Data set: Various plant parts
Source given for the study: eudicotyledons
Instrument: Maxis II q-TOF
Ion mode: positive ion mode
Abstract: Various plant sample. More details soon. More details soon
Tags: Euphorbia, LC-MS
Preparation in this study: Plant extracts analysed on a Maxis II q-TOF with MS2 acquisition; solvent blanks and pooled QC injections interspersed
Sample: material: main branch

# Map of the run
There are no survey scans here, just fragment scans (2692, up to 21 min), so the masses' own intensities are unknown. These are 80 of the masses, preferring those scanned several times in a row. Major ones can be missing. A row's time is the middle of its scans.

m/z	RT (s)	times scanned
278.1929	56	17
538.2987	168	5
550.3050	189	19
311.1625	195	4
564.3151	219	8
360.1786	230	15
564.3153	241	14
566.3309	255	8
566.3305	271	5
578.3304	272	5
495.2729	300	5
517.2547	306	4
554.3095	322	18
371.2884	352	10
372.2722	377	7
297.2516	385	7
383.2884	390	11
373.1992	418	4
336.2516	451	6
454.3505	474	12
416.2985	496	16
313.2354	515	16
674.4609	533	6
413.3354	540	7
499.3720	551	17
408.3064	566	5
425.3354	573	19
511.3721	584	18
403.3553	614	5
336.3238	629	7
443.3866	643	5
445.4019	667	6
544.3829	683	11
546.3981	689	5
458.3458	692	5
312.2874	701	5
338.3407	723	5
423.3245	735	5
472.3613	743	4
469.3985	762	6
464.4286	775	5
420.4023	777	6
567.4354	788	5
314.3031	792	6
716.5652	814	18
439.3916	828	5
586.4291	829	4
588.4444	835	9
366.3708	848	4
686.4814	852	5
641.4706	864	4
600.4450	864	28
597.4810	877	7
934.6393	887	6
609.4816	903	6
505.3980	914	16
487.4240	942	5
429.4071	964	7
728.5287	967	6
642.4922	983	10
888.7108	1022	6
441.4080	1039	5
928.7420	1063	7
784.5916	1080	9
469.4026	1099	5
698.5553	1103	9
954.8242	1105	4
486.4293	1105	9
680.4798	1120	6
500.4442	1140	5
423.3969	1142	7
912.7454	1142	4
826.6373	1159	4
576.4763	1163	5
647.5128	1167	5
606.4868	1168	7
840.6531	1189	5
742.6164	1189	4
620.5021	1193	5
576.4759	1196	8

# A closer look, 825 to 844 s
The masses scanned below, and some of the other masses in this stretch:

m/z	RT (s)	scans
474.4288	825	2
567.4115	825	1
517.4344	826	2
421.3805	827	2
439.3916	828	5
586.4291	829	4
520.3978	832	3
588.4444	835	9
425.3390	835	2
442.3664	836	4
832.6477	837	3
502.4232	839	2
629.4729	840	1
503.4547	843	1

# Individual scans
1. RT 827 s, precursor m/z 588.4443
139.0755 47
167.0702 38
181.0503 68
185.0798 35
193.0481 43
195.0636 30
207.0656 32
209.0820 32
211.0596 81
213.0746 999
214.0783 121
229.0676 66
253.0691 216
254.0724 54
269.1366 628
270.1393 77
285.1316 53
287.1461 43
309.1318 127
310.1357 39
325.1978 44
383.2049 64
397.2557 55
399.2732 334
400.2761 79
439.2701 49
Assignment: Likely formula C32H58O8 ([M+NH4]+, ion C32H62NO8+). This scan alone may not settle the call. Estimated probability 0.71.
Candidates for C32H58O8 [M+NH4]+, with the chance of each: tris(2-ethylhexyl) 2-acetyloxypropane-1,2,3-tricarboxylate, CCCCC(CC)COC(=O)CC(CC(=O)OCC(CC)CCCC)(OC(C)=O)C(=O)OCC(CC)CCCC: 18% | not listed: 82%
Fragment ions: 399.2732: C22H39O6+ | 309.1318: C16H21O6+ | 287.1461: C14H23O6+ | 285.1316: C14H21O6+ | 269.1366: C14H21O5+ | 253.0691: C12H13O6+ | 229.0676: C10H13O6+ | 213.0746: C10H13O5+ | 211.0596: C10H11O5+ | 193.0481: C10H9O4+ | 181.0503: C9H9O4+ | 139.0755: C8H11O2+

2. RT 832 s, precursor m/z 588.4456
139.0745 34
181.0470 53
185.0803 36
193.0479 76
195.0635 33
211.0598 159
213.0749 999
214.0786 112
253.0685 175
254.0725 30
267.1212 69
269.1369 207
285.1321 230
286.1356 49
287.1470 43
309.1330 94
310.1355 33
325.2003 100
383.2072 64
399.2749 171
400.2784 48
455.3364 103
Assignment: Likely formula C32H58O8 ([M+NH4]+, ion C32H62NO8+). This scan alone may not settle the call. Estimated probability 0.72.
Candidates for C32H58O8 [M+NH4]+, with the chance of each: tris(2-ethylhexyl) 2-acetyloxypropane-1,2,3-tricarboxylate, CCCCC(CC)COC(=O)CC(CC(=O)OCC(CC)CCCC)(OC(C)=O)C(=O)OCC(CC)CCCC: 21% | not listed: 79%
Fragment ions: 455.3364: C26H47O6+ | 399.2749: C22H39O6+ | 309.1330: C16H21O6+ | 287.1470: C14H23O6+ | 285.1321: C14H21O6+ | 269.1369: C14H21O5+ | 267.1212: C14H19O5+ | 253.0685: C12H13O6+ | 213.0749: C10H13O5+ | 211.0598: C10H11O5+ | 193.0479: C10H9O4+

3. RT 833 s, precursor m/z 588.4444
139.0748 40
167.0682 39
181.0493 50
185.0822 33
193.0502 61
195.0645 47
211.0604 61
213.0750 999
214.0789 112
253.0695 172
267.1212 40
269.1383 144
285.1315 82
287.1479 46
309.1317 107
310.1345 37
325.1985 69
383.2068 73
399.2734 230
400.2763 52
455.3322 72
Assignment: Likely formula C32H58O8 ([M+NH4]+, ion C32H62NO8+). This scan alone may not settle the call. Estimated probability 0.72.
Candidates for C32H58O8 [M+NH4]+, with the chance of each: tris(2-ethylhexyl) 2-acetyloxypropane-1,2,3-tricarboxylate, CCCCC(CC)COC(=O)CC(CC(=O)OCC(CC)CCCC)(OC(C)=O)C(=O)OCC(CC)CCCC: 21% | not listed: 79%
Fragment ions: 455.3322: C26H47O6+ | 399.2734: C22H39O6+ | 309.1317: C16H21O6+ | 287.1479: C14H23O6+ | 285.1315: C14H21O6+ | 269.1383: C14H21O5+ | 253.0695: C12H13O6+ | 213.0750: C10H13O5+ | 211.0604: C10H11O5+ | 195.0645: C10H11O4+ | 193.0502: C10H9O4+ | 181.0493: C9H9O4+

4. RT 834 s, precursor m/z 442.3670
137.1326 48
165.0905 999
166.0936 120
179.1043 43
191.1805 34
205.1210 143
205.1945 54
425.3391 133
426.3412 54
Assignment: Tentatively alpha-Tocotrienol, CC(C)=CCCC(C)=CCCC(C)=CCCC1(C)CCc2c(C)c(O)c(C)c(C)c2O1 or a related isomer (C29H44O2, [M+NH4]+). Estimated probability 0.52. Class: Prenol lipids.
Candidates for C29H44O2 [M+NH4]+, with the chance of each: alpha-Tocotrienol, CC(C)=CCCC(C)=CCCC(C)=CCCC1(C)CCc2c(C)c(O)c(C)c(C)c2O1: 48% | COc1cc2c(c(C)c1C)OC(C)(CCC=C(C)CCC=C(C)CCC=C(C)C)CC2: 3% | not listed: 49%
Fragment ions: 425.3391: C29H45O2+ loss of NH3 | 205.1945: C15H25+ | 205.1210: C13H17O2+ | 179.1043: C11H15O2+ | 165.0905: C10H13O2+ | 137.1326: C10H17+

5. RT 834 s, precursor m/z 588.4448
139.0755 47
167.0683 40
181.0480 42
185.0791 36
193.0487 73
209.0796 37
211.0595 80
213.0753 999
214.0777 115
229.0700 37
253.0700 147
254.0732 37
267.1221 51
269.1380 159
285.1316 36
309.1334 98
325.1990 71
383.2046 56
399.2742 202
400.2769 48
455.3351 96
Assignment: Likely formula C32H58O8 ([M+NH4]+, ion C32H62NO8+). Estimated probability 0.74.
Candidates for C32H58O8 [M+NH4]+, with the chance of each: tris(2-ethylhexyl) 2-acetyloxypropane-1,2,3-tricarboxylate, CCCCC(CC)COC(=O)CC(CC(=O)OCC(CC)CCCC)(OC(C)=O)C(=O)OCC(CC)CCCC: 29% | not listed: 71%
Fragment ions: 455.3351: C26H47O6+ | 399.2742: C22H39O6+ | 309.1334: C16H21O6+ | 269.1380: C14H21O5+ | 267.1221: C14H19O5+ | 253.0700: C12H13O6+ | 213.0753: C10H13O5+ | 211.0595: C10H11O5+ | 193.0487: C10H9O4+ | 181.0480: C9H9O4+ | 167.0683: C9H11O3+ | 139.0755: C8H11O2+

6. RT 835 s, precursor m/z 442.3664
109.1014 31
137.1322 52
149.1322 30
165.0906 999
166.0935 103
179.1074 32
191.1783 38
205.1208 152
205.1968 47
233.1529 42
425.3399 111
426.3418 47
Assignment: Tentatively alpha-Tocotrienol, CC(C)=CCCC(C)=CCCC(C)=CCCC1(C)CCc2c(C)c(O)c(C)c(C)c2O1 or a related isomer (C29H44O2, [M+NH4]+). Estimated probability 0.52. Class: Prenol lipids.
Candidates for C29H44O2 [M+NH4]+, with the chance of each: alpha-Tocotrienol, CC(C)=CCCC(C)=CCCC(C)=CCCC1(C)CCc2c(C)c(O)c(C)c(C)c2O1: 48% | COc1cc2c(c(C)c1C)OC(C)(CCC=C(C)CCC=C(C)CCC=C(C)C)CC2: 3% | not listed: 49%
Fragment ions: 425.3399: C29H45O2+ loss of NH3 | 233.1529: C15H21O2+ | 205.1968: C15H25+ | 205.1208: C13H17O2+ | 165.0906: C10H13O2+ | 137.1322: C10H17+

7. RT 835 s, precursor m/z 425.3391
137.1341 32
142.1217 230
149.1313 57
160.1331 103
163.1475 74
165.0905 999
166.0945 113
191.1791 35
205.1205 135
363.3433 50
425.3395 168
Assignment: Appears at about the same time as scan 4, and the two masses fit one molecule, C29H44O2, as [M+NH4]+ there and [M+H]+ here. Tentatively alpha-Tocotrienol, CC(C)=CCCC(C)=CCCC(C)=CCCC1(C)CCc2c(C)c(O)c(C)c(C)c2O1 or a related isomer (C29H44O2, [M+H]+). Estimated probability 0.53. Class: Prenol lipids.
Candidates for C29H44O2 [M+H]+, with the chance of each: alpha-Tocotrienol, CC(C)=CCCC(C)=CCCC(C)=CCCC1(C)CCc2c(C)c(O)c(C)c(C)c2O1: 37% | C=C(CCC=C(C)CCC=C(C)CCC=C(C)C)CCc1c(C)c(O)c(C)c(C)c1O: 8% | COc1cc2c(c(C)c1C)OC(C)(CCC=C(C)CCC=C(C)CCC=C(C)C)CC2: 4% | not listed: 51%
Fragment ions: 425.3395: C29H45O2+ (precursor) | 205.1205: C13H17O2+ | 165.0905: C10H13O2+ | 163.1475: C12H19+ | 149.1313: C11H17+

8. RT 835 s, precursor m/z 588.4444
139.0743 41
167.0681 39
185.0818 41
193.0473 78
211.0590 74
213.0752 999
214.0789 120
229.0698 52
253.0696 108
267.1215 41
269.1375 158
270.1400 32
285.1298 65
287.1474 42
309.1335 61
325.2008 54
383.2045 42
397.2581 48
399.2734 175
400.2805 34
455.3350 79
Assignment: Likely formula C32H58O8 ([M+NH4]+, ion C32H62NO8+). Estimated probability 0.75.
Candidates for C32H58O8 [M+NH4]+, with the chance of each: tris(2-ethylhexyl) 2-acetyloxypropane-1,2,3-tricarboxylate, CCCCC(CC)COC(=O)CC(CC(=O)OCC(CC)CCCC)(OC(C)=O)C(=O)OCC(CC)CCCC: 29% | not listed: 71%
Fragment ions: 455.3350: C26H47O6+ | 399.2734: C22H39O6+ | 309.1335: C16H21O6+ | 287.1474: C14H23O6+ | 269.1375: C14H21O5+ | 267.1215: C14H19O5+ | 253.0696: C12H13O6+ | 229.0698: C10H13O6+ | 213.0752: C10H13O5+ | 211.0590: C10H11O5+ | 193.0473: C10H9O4+ | 185.0818: C9H13O4+ | 139.0743: C8H11O2+

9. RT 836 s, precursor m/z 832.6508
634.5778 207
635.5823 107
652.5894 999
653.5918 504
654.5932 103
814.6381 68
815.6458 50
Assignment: Likely formula C46H89NO11 ([M+H]+, ion C46H90NO11+). Estimated probability 0.90. Class: Sphingolipids.
Fragment ions: 814.6381: C46H88NO10+ loss of H2O | 652.5894: C40H78NO5+ | 634.5778: C40H76NO4+

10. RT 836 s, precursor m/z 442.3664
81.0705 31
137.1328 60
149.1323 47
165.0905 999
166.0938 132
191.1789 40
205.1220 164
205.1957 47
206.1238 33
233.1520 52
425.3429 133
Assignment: Tentatively alpha-Tocotrienol, CC(C)=CCCC(C)=CCCC(C)=CCCC1(C)CCc2c(C)c(O)c(C)c(C)c2O1 or a related isomer (C29H44O2, [M+NH4]+). Estimated probability 0.52. Class: Prenol lipids.
Candidates for C29H44O2 [M+NH4]+, with the chance of each: alpha-Tocotrienol, CC(C)=CCCC(C)=CCCC(C)=CCCC1(C)CCc2c(C)c(O)c(C)c(C)c2O1: 48% | COc1cc2c(c(C)c1C)OC(C)(CCC=C(C)CCC=C(C)CCC=C(C)C)CC2: 3% | not listed: 49%
Fragment ions: 425.3429: C29H45O2+ loss of NH3 | 233.1520: C15H21O2+ | 205.1957: C15H25+ | 205.1220: C13H17O2+ | 191.1789: C14H23+ | 165.0905: C10H13O2+ | 149.1323: C11H17+ | 137.1328: C10H17+

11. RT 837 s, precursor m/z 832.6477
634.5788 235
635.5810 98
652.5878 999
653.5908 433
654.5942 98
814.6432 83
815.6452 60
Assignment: Likely formula C46H89NO11 ([M+H]+, ion C46H90NO11+). Estimated probability 0.90. Class: Sphingolipids.
Fragment ions: 814.6432: C46H88NO10+ loss of H2O | 652.5878: C40H78NO5+ | 634.5788: C40H76NO4+

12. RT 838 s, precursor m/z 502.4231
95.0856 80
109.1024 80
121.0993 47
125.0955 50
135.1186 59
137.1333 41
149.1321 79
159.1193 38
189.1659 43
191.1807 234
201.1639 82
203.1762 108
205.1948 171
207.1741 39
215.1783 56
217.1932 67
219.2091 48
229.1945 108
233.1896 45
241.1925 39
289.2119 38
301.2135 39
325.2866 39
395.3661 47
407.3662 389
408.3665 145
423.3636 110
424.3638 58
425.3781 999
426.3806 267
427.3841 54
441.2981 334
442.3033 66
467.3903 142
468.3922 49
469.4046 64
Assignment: Likely formula C32H52O3 ([M+NH4]+, ion C32H56NO3+). Estimated probability 0.95.
Fragment ions: 467.3903: C32H51O2+ loss of H2O + NH3 | 425.3781: C30H49O+ loss of C2H7NO2 | 423.3636: C30H47O+ | 408.3665: C29H46N+ | 407.3662: C30H47+ | 395.3661: C29H47+ | 233.1896: C16H25O+ | 229.1945: C17H25+ | 219.2091: C16H27+ | 217.1932: C16H25+ | 215.1783: C16H23+ | 205.1948: C15H25+ | 201.1639: C15H21+ | 191.1807: C14H23+ | 149.1321: C11H17+ | 137.1333: C10H17+ | 125.0955: C8H13O+ | 121.0993: C9H13+ | 109.1024: C8H13+ | 95.0856: C7H11+

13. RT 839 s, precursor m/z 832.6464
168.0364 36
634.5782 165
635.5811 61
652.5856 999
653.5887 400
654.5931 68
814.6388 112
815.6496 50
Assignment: Likely formula C46H89NO11 ([M+H]+, ion C46H90NO11+). Estimated probability 0.90. Class: Sphingolipids.
Fragment ions: 814.6388: C46H88NO10+ loss of H2O | 652.5856: C40H78NO5+ | 634.5782: C40H76NO4+

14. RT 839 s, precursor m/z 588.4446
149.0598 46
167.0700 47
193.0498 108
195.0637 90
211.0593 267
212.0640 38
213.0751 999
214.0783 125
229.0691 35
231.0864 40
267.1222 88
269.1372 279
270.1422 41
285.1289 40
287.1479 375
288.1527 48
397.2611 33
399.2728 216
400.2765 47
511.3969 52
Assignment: Likely formula C32H58O8 ([M+NH4]+, ion C32H62NO8+). Estimated probability 0.77.
Candidates for C32H58O8 [M+NH4]+, with the chance of each: tris(2-ethylhexyl) 2-acetyloxypropane-1,2,3-tricarboxylate, CCCCC(CC)COC(=O)CC(CC(=O)OCC(CC)CCCC)(OC(C)=O)C(=O)OCC(CC)CCCC: 29% | not listed: 71%
Fragment ions: 511.3969: C30H55O6+ loss of C2H7NO2 | 399.2728: C22H39O6+ | 287.1479: C14H23O6+ | 269.1372: C14H21O5+ | 267.1222: C14H19O5+ | 213.0751: C10H13O5+ | 211.0593: C10H11O5+ | 195.0637: C10H11O4+ | 193.0498: C10H9O4+ | 167.0700: C9H11O3+ | 149.0598: C9H9O2+

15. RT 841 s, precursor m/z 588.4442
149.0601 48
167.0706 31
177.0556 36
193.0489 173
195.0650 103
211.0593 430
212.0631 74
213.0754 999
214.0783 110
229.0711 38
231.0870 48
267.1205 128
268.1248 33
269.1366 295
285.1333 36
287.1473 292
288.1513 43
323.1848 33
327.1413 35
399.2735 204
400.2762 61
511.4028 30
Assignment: Likely formula C32H58O8 ([M+NH4]+, ion C32H62NO8+). Estimated probability 0.77.
Candidates for C32H58O8 [M+NH4]+, with the chance of each: tris(2-ethylhexyl) 2-acetyloxypropane-1,2,3-tricarboxylate, CCCCC(CC)COC(=O)CC(CC(=O)OCC(CC)CCCC)(OC(C)=O)C(=O)OCC(CC)CCCC: 29% | not listed: 71%
Fragment ions: 399.2735: C22H39O6+ | 287.1473: C14H23O6+ | 269.1366: C14H21O5+ | 267.1205: C14H19O5+ | 231.0870: C10H15O6+ | 213.0754: C10H13O5+ | 211.0593: C10H11O5+ | 195.0650: C10H11O4+ | 193.0489: C10H9O4+ | 149.0601: C9H9O2+

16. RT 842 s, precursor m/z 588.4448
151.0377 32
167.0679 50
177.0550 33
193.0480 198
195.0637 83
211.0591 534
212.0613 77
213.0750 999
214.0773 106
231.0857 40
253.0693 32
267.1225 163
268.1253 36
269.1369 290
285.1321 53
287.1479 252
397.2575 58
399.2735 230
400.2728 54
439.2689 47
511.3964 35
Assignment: Likely formula C32H58O8 ([M+NH4]+, ion C32H62NO8+). Estimated probability 0.77.
Candidates for C32H58O8 [M+NH4]+, with the chance of each: tris(2-ethylhexyl) 2-acetyloxypropane-1,2,3-tricarboxylate, CCCCC(CC)COC(=O)CC(CC(=O)OCC(CC)CCCC)(OC(C)=O)C(=O)OCC(CC)CCCC: 29% | not listed: 71%
Fragment ions: 400.2728: C21H38NO6+ | 399.2735: C22H39O6+ | 287.1479: C14H23O6+ | 285.1321: C14H21O6+ | 269.1369: C14H21O5+ | 267.1225: C14H19O5+ | 231.0857: C10H15O6+ | 213.0750: C10H13O5+ | 211.0591: C10H11O5+ | 195.0637: C10H11O4+ | 193.0480: C10H9O4+

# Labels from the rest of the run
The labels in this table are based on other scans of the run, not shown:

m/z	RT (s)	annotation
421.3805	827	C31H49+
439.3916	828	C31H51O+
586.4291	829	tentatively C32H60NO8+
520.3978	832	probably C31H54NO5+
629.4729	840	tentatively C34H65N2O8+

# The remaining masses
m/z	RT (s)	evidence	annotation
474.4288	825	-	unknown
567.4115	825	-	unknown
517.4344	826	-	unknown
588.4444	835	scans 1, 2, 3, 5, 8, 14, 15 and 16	probably C32H58O8 [M+NH4]+
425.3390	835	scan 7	tentatively alpha-Tocotrienol or an isomer, C29H44O2 [M+H]+
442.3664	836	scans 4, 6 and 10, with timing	probably [M+NH4]+ of the molecule that gives 425.3390 (tentatively alpha-Tocotrienol or an isomer)
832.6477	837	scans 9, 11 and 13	probably C46H89NO11 [M+H]+
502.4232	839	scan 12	probably C32H52O3 [M+NH4]+
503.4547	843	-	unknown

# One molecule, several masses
- At 835 s, 2 masses probably come from one molecule, tentatively alpha-Tocotrienol or an isomer (C29H44O2): 425.3390 [M+H]+ and 442.3664 [M+NH4]+.